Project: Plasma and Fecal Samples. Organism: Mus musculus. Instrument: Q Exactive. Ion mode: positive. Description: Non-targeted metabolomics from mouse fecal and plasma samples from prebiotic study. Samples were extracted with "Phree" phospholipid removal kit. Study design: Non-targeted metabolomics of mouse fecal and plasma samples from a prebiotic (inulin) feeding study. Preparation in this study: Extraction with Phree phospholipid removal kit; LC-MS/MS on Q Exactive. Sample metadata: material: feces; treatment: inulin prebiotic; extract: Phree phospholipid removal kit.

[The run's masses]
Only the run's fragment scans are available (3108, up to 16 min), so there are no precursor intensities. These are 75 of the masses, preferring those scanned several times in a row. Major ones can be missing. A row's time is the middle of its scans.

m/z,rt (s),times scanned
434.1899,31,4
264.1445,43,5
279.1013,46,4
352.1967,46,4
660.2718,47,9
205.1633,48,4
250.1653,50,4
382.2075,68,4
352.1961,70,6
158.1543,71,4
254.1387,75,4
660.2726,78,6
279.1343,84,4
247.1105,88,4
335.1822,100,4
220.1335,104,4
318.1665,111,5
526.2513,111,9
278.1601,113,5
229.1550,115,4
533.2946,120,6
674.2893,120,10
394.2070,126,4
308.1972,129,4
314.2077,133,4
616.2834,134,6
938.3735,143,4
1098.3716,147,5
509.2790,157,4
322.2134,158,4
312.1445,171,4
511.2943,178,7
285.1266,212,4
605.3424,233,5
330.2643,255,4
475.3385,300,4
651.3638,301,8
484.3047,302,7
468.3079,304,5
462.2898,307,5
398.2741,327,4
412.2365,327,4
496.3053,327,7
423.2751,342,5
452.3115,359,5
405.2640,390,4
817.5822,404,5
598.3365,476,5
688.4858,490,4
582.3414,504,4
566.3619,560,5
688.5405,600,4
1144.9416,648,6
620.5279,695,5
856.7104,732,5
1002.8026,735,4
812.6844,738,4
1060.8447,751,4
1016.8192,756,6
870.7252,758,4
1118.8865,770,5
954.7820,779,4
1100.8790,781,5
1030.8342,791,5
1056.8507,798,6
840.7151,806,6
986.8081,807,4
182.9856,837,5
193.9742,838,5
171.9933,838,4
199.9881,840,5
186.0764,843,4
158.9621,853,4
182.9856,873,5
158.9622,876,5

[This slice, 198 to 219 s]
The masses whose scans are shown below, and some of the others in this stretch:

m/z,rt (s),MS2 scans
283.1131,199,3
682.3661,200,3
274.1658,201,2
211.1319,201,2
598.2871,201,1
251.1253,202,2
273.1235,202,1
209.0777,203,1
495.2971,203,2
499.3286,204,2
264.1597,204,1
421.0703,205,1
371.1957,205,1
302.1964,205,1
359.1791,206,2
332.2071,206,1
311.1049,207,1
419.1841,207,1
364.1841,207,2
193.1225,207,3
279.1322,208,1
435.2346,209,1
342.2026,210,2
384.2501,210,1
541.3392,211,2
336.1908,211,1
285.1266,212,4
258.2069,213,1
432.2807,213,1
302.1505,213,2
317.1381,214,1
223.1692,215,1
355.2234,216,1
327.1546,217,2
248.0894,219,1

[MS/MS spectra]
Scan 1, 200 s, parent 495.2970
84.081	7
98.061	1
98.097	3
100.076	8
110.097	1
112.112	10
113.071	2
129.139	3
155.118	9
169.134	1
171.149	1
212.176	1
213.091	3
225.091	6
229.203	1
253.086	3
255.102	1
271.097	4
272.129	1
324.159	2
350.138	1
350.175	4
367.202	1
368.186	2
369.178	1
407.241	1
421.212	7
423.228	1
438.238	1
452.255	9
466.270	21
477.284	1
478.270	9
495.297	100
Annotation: Ion C28H39N4O4+, likely [M+H]+ of C28H38N4O4; structure open. (p = 0.99). Class: Macrolactams.
Peak assignments:
495.297 C28H39N4O4+ (precursor)
478.270 C28H36N3O4+ (loss of NH3)
466.270 C27H36N3O4+ (loss of CH3N)
452.255 C26H34N3O4+ (loss of C2H5N)
438.238 C25H32N3O4+ (loss of C3H7N)
421.212 C25H29N2O4+ (loss of C3H10N2)
368.186 C22H26NO4+ (loss of C6H13N3)
367.202 C22H27N2O3+ (loss of C6H12N2O)
350.175 C22H24NO3+ (loss of C6H15N3O)
324.159 C20H22NO3+ (loss of C8H17N3O)
271.097 C16H15O4+
255.102 C16H15O3+
253.086 C16H13O3+
229.203 C11H25N4O+
225.091 C15H13O2+
213.091 C14H13O2+
212.176 C11H22N3O+
171.149 C9H19N2O+
169.134 C9H17N2O+
155.118 C8H15N2O+
129.139 C7H17N2+
113.071 C5H9N2O+
112.112 C7H14N+
110.097 C7H12N+
100.076 C5H10NO+
98.097 C6H12N+
98.061 C5H8NO+
84.081 C5H10N+
Possible structures for C28H38N4O4 [M+H]+ (probability):
O=C1CC2NCCCNCCCCN(CCCN1)C(=O)CCc1ccc(O)c(c1)Oc1ccc2cc1 (in silico), p=0.18
none of these, p=0.82

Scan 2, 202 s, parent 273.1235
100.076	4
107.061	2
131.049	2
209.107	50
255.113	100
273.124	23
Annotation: Ion C15H17N2O3+, likely [M+H]+ of C15H16N2O3; structure open. (p = 0.80).
Peak assignments:
273.124 C15H17N2O3+ (precursor)
255.113 C15H15N2O2+ (loss of H2O)
209.107 C14H13N2+ (loss of CH2O2 + H2O)
100.076 C5H10NO+ (loss of C10H7NO2)

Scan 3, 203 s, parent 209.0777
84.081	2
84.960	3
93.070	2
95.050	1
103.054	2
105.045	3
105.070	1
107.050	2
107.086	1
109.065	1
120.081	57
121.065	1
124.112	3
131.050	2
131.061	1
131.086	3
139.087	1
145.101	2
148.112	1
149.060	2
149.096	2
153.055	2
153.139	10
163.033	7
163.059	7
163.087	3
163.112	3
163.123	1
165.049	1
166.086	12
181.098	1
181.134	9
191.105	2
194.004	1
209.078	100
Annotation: No formula scored well. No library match.

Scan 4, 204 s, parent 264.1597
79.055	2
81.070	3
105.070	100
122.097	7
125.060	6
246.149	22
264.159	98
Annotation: The ion is C15H22NO3+. (p = 0.99).
Peak assignments:
264.159 C15H22NO3+ (precursor)
246.149 C15H20NO2+ (loss of H2O)
125.060 C7H9O2+ (loss of C8H13NO)
122.097 C8H12N+ (loss of C7H10O3)
105.070 C8H9+ (loss of C7H13NO3)

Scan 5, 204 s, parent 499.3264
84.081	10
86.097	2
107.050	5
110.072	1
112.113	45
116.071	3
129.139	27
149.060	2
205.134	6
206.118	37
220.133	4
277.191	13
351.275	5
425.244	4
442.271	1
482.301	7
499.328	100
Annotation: Tentatively O=C(CCc1ccccc1O)NCCCNCCCCNCCCNC(=O)CCc1ccccc1O or a related isomer (C28H42N4O4, [M+H]+). (p = 0.51).
Peak assignments:
499.328 C28H43N4O4+ (precursor)
482.301 C28H40N3O4+ (loss of NH3)
425.244 C25H33N2O4+ (loss of C3H10N2)
351.275 C19H35N4O2+ (loss of C9H8O2)
277.191 C16H25N2O2+
220.133 C13H18NO2+
206.118 C12H16NO2+
205.134 C12H17N2O+
149.060 C9H9O2+
129.139 C7H17N2+
116.071 C5H10NO2+
112.113 C7H14N+
107.050 C7H7O+
86.097 C5H12N+
84.081 C5H10N+
Possible structures for C28H42N4O4 [M+H]+ (probability):
O=C(CCc1ccccc1O)NCCCNCCCCNCCCNC(=O)CCc1ccccc1O, p=0.17
NCCCNCCCCN(CCCNC(=O)CCc1ccc(O)cc1)C(=O)CCc1ccc(O)cc1 (in silico), p=0.07
O=C(CCc1ccc(O)cc1)NCCCNCCCCNCCCNC(=O)CCc1ccc(O)cc1, p=0.04
none of these, p=0.72

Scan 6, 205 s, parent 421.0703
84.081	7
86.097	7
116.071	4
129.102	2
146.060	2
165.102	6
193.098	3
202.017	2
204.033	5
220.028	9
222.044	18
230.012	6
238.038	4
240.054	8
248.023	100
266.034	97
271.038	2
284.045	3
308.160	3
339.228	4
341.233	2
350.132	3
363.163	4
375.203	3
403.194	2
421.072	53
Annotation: Formula candidates: C18H17N2O8S+ 0.60. The first would be C18H16N2O8S as [M+H]+. Under C18H17N2O8S+: fragment formulas: 266.034 C8H12NO7S+, 248.023 C8H10NO6S+, 230.012 C8H8NO5S+, 220.028 C7H10NO5S+, 204.033 C7H10NO4S+, 116.071 C5H10NO2+, 84.081 C5H10N+. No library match.

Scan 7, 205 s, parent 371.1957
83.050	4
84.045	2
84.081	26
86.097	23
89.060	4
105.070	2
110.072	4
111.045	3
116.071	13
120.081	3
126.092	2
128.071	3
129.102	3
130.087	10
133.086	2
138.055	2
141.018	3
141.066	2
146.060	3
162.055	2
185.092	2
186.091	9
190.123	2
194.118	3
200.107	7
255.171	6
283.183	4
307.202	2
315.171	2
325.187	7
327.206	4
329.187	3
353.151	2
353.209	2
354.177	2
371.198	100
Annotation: Best ion formula, uncertain: C21H27N2O4+. A better scan would help confirm this. (p = 0.68).
Peak assignments:
371.198 C21H27N2O4+ (precursor)
329.187 C19H25N2O3+ (loss of C2H2O)
315.171 C18H23N2O3+ (loss of C3H4O)
255.171 C13H23N2O3+ (loss of C8H4O)
200.107 C13H14NO+ (loss of C8H13NO3)
194.118 C11H16NO2+ (loss of C10H11NO2)
190.123 C12H16NO+ (loss of C9H11NO3)
186.091 C12H12NO+ (loss of C9H15NO3)
185.092 C8H13N2O3+ (loss of C13H14O)
162.055 C9H8NO2+
146.060 C9H8NO+
141.066 C6H9N2O2+
141.018 C6H5O4+
138.055 C7H8NO2+
130.087 C6H12NO2+
129.102 C6H13N2O+
128.071 C6H10NO2+
126.092 C7H12NO+
120.081 C8H10N+
116.071 C5H10NO2+
111.045 C6H7O2+
105.070 C8H9+
86.097 C5H12N+
84.081 C5H10N+
84.045 C4H6NO+
83.050 C5H7O+

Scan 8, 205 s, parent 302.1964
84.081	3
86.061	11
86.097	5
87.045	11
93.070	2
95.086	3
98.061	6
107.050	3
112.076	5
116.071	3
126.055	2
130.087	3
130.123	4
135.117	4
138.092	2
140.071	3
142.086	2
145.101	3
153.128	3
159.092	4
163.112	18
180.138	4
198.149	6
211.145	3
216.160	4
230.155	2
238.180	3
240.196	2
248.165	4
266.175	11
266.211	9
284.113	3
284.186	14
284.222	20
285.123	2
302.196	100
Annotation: Ion C15H28NO5+, likely [M+H]+ of C15H27NO5; structure open. (p = 0.91). Class: Carboxylic acids and derivatives.
Peak assignments:
302.196 C15H28NO5+ (precursor)
284.186 C15H26NO4+ (loss of H2O)
266.175 C15H24NO3+ (loss of 2 H2O)
248.165 C15H22NO2+ (loss of 3 H2O)
240.196 C14H26NO2+ (loss of CH2O3)
238.180 C14H24NO2+ (loss of CH2O2 + H2O)
230.155 C15H20NO+
216.160 C11H22NO3+ (loss of C4H6O2)
198.149 C11H20NO2+ (loss of C4H8O3)
180.138 C11H18NO+ (loss of C4H10O4)
163.112 C11H15O+
153.128 C10H17O+ (loss of C5H11NO4)
145.101 C11H13+
142.086 C7H12NO2+ (loss of C8H16O3)
140.071 C7H10NO2+ (loss of C8H18O3)
138.092 C8H12NO+ (loss of C7H16O4)
135.117 C10H15+ (loss of C5H13NO5)
130.123 C7H16NO+ (loss of C8H12O4)
130.087 C6H12NO2+ (loss of C9H16O3)
126.055 C6H8NO2+ (loss of C9H20O3)
116.071 C5H10NO2+ (loss of C10H18O3)
112.076 C6H10NO+ (loss of C9H18O4)
107.050 C7H7O+
98.061 C5H8NO+
95.086 C7H11+
93.070 C7H9+
87.045 C4H7O2+
86.097 C5H12N+
86.061 C4H8NO+
84.081 C5H10N+

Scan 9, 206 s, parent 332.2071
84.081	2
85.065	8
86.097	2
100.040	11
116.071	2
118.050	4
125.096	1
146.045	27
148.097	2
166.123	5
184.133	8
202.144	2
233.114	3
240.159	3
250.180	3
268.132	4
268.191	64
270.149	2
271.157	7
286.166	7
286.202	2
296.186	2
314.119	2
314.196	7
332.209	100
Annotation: Ion C16H30NO6+, likely [M+H]+ of C16H29NO6; structure open. (p = 0.97).
Peak assignments:
332.209 C16H30NO6+ (precursor)
314.196 C16H28NO5+ (loss of H2O)
286.166 C14H24NO5+ (loss of C2H6O)
268.191 C15H26NO3+ (loss of CH2O2 + H2O)
250.180 C15H24NO2+
240.159 C13H22NO3+ (loss of C3H8O3)
184.133 C10H18NO2+ (loss of C6H12O4)
166.123 C10H16NO+ (loss of C6H14O5)
146.045 C5H8NO4+ (loss of C11H22O2)
118.050 C4H8NO3+
100.040 C4H6NO2+
85.065 C5H9O+

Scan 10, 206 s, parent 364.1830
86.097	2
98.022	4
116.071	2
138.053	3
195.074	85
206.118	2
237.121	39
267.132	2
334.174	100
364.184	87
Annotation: Best ion formula, uncertain: C16H27N3NaO5+. (p = 0.66).
Peak assignments:
364.184 C16H27N3NaO5+ (precursor)
334.174 C15H25N3NaO4+ (loss of CH2O)
237.121 C10H18N2NaO3+ (loss of C6H9NO2)
195.074 C7H12N2NaO3+ (loss of C9H15NO2)
98.022 C2H5NNaO2+

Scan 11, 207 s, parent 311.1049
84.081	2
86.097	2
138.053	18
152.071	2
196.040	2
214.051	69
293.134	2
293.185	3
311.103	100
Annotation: Ion C12H20N2NaO4S+, likely [M+Na]+ of C12H20N2O4S; structure open. (p = 0.99).
Peak assignments:
311.103 C12H20N2NaO4S+ (precursor)
214.051 C7H13NNaO3S+ (loss of C5H7NO)
138.053 C5H9NNaO2+ (loss of C7H11NO2S)
Possible structures for C12H20N2O4S [M+Na]+ (probability):
CSCCC(NC(C)=O)C(=O)N1CCCC1C(=O)O (in silico), p=0.17
none of these, p=0.83

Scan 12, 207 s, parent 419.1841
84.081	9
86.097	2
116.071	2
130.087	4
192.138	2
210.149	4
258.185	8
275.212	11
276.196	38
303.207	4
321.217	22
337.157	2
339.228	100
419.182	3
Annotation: Losses from the precursor: SO3 to 339.228. By mass alone: 84.081 C5H10N+. Formula candidates: C18H31N2O7S+ 0.26. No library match.

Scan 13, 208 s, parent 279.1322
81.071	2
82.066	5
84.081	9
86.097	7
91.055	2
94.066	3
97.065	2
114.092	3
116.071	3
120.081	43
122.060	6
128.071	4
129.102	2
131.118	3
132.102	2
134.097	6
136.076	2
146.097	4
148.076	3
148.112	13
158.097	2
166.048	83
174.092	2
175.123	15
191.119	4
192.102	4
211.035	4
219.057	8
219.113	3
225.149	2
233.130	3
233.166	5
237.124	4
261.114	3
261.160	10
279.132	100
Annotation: By mass alone: 148.112 C10H14N+, 134.097 C9H12N+, 122.060 C7H8NO+, 120.081 C8H10N+, 86.097 C5H12N+, 84.081 C5H10N+, 82.066 C5H8N+. Possible markers: 120.081 (phenylalanine immonium). No formula scored well. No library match.

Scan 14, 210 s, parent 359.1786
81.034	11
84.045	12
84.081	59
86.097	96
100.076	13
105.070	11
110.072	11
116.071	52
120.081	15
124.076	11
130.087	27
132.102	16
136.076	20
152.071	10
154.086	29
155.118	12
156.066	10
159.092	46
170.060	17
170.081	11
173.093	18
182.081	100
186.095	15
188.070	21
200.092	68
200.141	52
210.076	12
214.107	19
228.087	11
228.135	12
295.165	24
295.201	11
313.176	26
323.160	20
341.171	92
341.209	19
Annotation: By mass alone: 159.092 C10H11N2+, 152.071 C8H10NO2+, 130.087 C6H12NO2+, 120.081 C8H10N+, 116.071 C5H10NO2+, 105.070 C8H9+, 100.076 C5H10NO+, 86.097 C5H12N+, 84.081 C5H10N+, 84.045 C4H6NO+, 81.034 C5H5O+. Possible markers: 159.092 (tryptophan immonium), 120.081 (phenylalanine immonium), 86.097 (leucine or isoleucine immonium). Formula candidates: C14H28N2NaO7+ 0.10. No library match.

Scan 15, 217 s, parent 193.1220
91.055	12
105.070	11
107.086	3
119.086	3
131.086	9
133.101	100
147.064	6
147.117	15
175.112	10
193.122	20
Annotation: Likely Jasmonic acid, CCC=CCC1C(=O)CCC1CC(=O)O or a close isomer (C12H18O3, [M+H-H2O]+). (p = 0.81).
Peak assignments:
193.122 C12H17O2+ (precursor)
175.112 C12H15O+ (loss of H2O)
147.117 C11H15+ (loss of CH2O2)
133.101 C10H13+ (loss of C2H4O2)
131.086 C10H11+ (loss of C2H6O2)
105.070 C8H9+ (loss of C4H8O2)
91.055 C7H7+ (loss of C5H10O2)
Possible structures for C12H18O3 [M+H-H2O]+ (probability):
Jasmonic acid, CCC=CCC1C(=O)CCC1CC(=O)O, p=0.38
none of these, p=0.62

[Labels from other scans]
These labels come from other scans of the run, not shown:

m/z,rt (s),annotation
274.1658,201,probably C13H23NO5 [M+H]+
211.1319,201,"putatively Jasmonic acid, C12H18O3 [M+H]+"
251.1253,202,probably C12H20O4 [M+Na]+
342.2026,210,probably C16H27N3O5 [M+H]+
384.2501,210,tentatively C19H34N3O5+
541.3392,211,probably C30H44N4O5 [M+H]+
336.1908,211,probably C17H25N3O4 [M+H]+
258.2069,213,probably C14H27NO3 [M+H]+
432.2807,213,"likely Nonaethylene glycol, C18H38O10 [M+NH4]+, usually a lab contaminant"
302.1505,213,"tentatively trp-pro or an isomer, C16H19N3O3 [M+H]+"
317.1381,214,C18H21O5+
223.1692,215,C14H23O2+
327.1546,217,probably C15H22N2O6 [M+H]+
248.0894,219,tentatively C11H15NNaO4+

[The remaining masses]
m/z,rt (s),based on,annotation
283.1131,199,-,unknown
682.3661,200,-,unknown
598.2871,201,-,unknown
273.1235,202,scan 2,probably C15H16N2O3 [M+H]+
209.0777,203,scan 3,unknown
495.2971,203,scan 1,probably C28H38N4O4 [M+H]+
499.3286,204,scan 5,"tentatively O=C(CCc1ccccc1O)NCCCNCCCCNCCCNC(=O)CCc1ccccc1O or an isomer, C28H42N4O4 [M+H]+"
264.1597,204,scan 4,C15H22NO3+
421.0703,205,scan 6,unknown
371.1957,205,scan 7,tentatively C21H27N2O4+
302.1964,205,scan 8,probably C15H27NO5 [M+H]+
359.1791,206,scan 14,unknown
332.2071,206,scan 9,probably C16H29NO6 [M+H]+
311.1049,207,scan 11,probably C12H20N2O4S [M+Na]+
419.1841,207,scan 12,unknown
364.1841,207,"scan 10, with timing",probably [M+Na]+ of the molecule that gives 342.2026 (C16H27N3O5)
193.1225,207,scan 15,"likely Jasmonic acid or an isomer, C12H18O3 [M+H-H2O]+"
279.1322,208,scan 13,unknown
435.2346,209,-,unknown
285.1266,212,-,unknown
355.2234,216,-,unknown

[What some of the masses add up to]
- At 210 s, 2 masses probably come from one molecule, C16H27N3O5: 342.2026 [M+H]+ and 364.1841 [M+Na]+.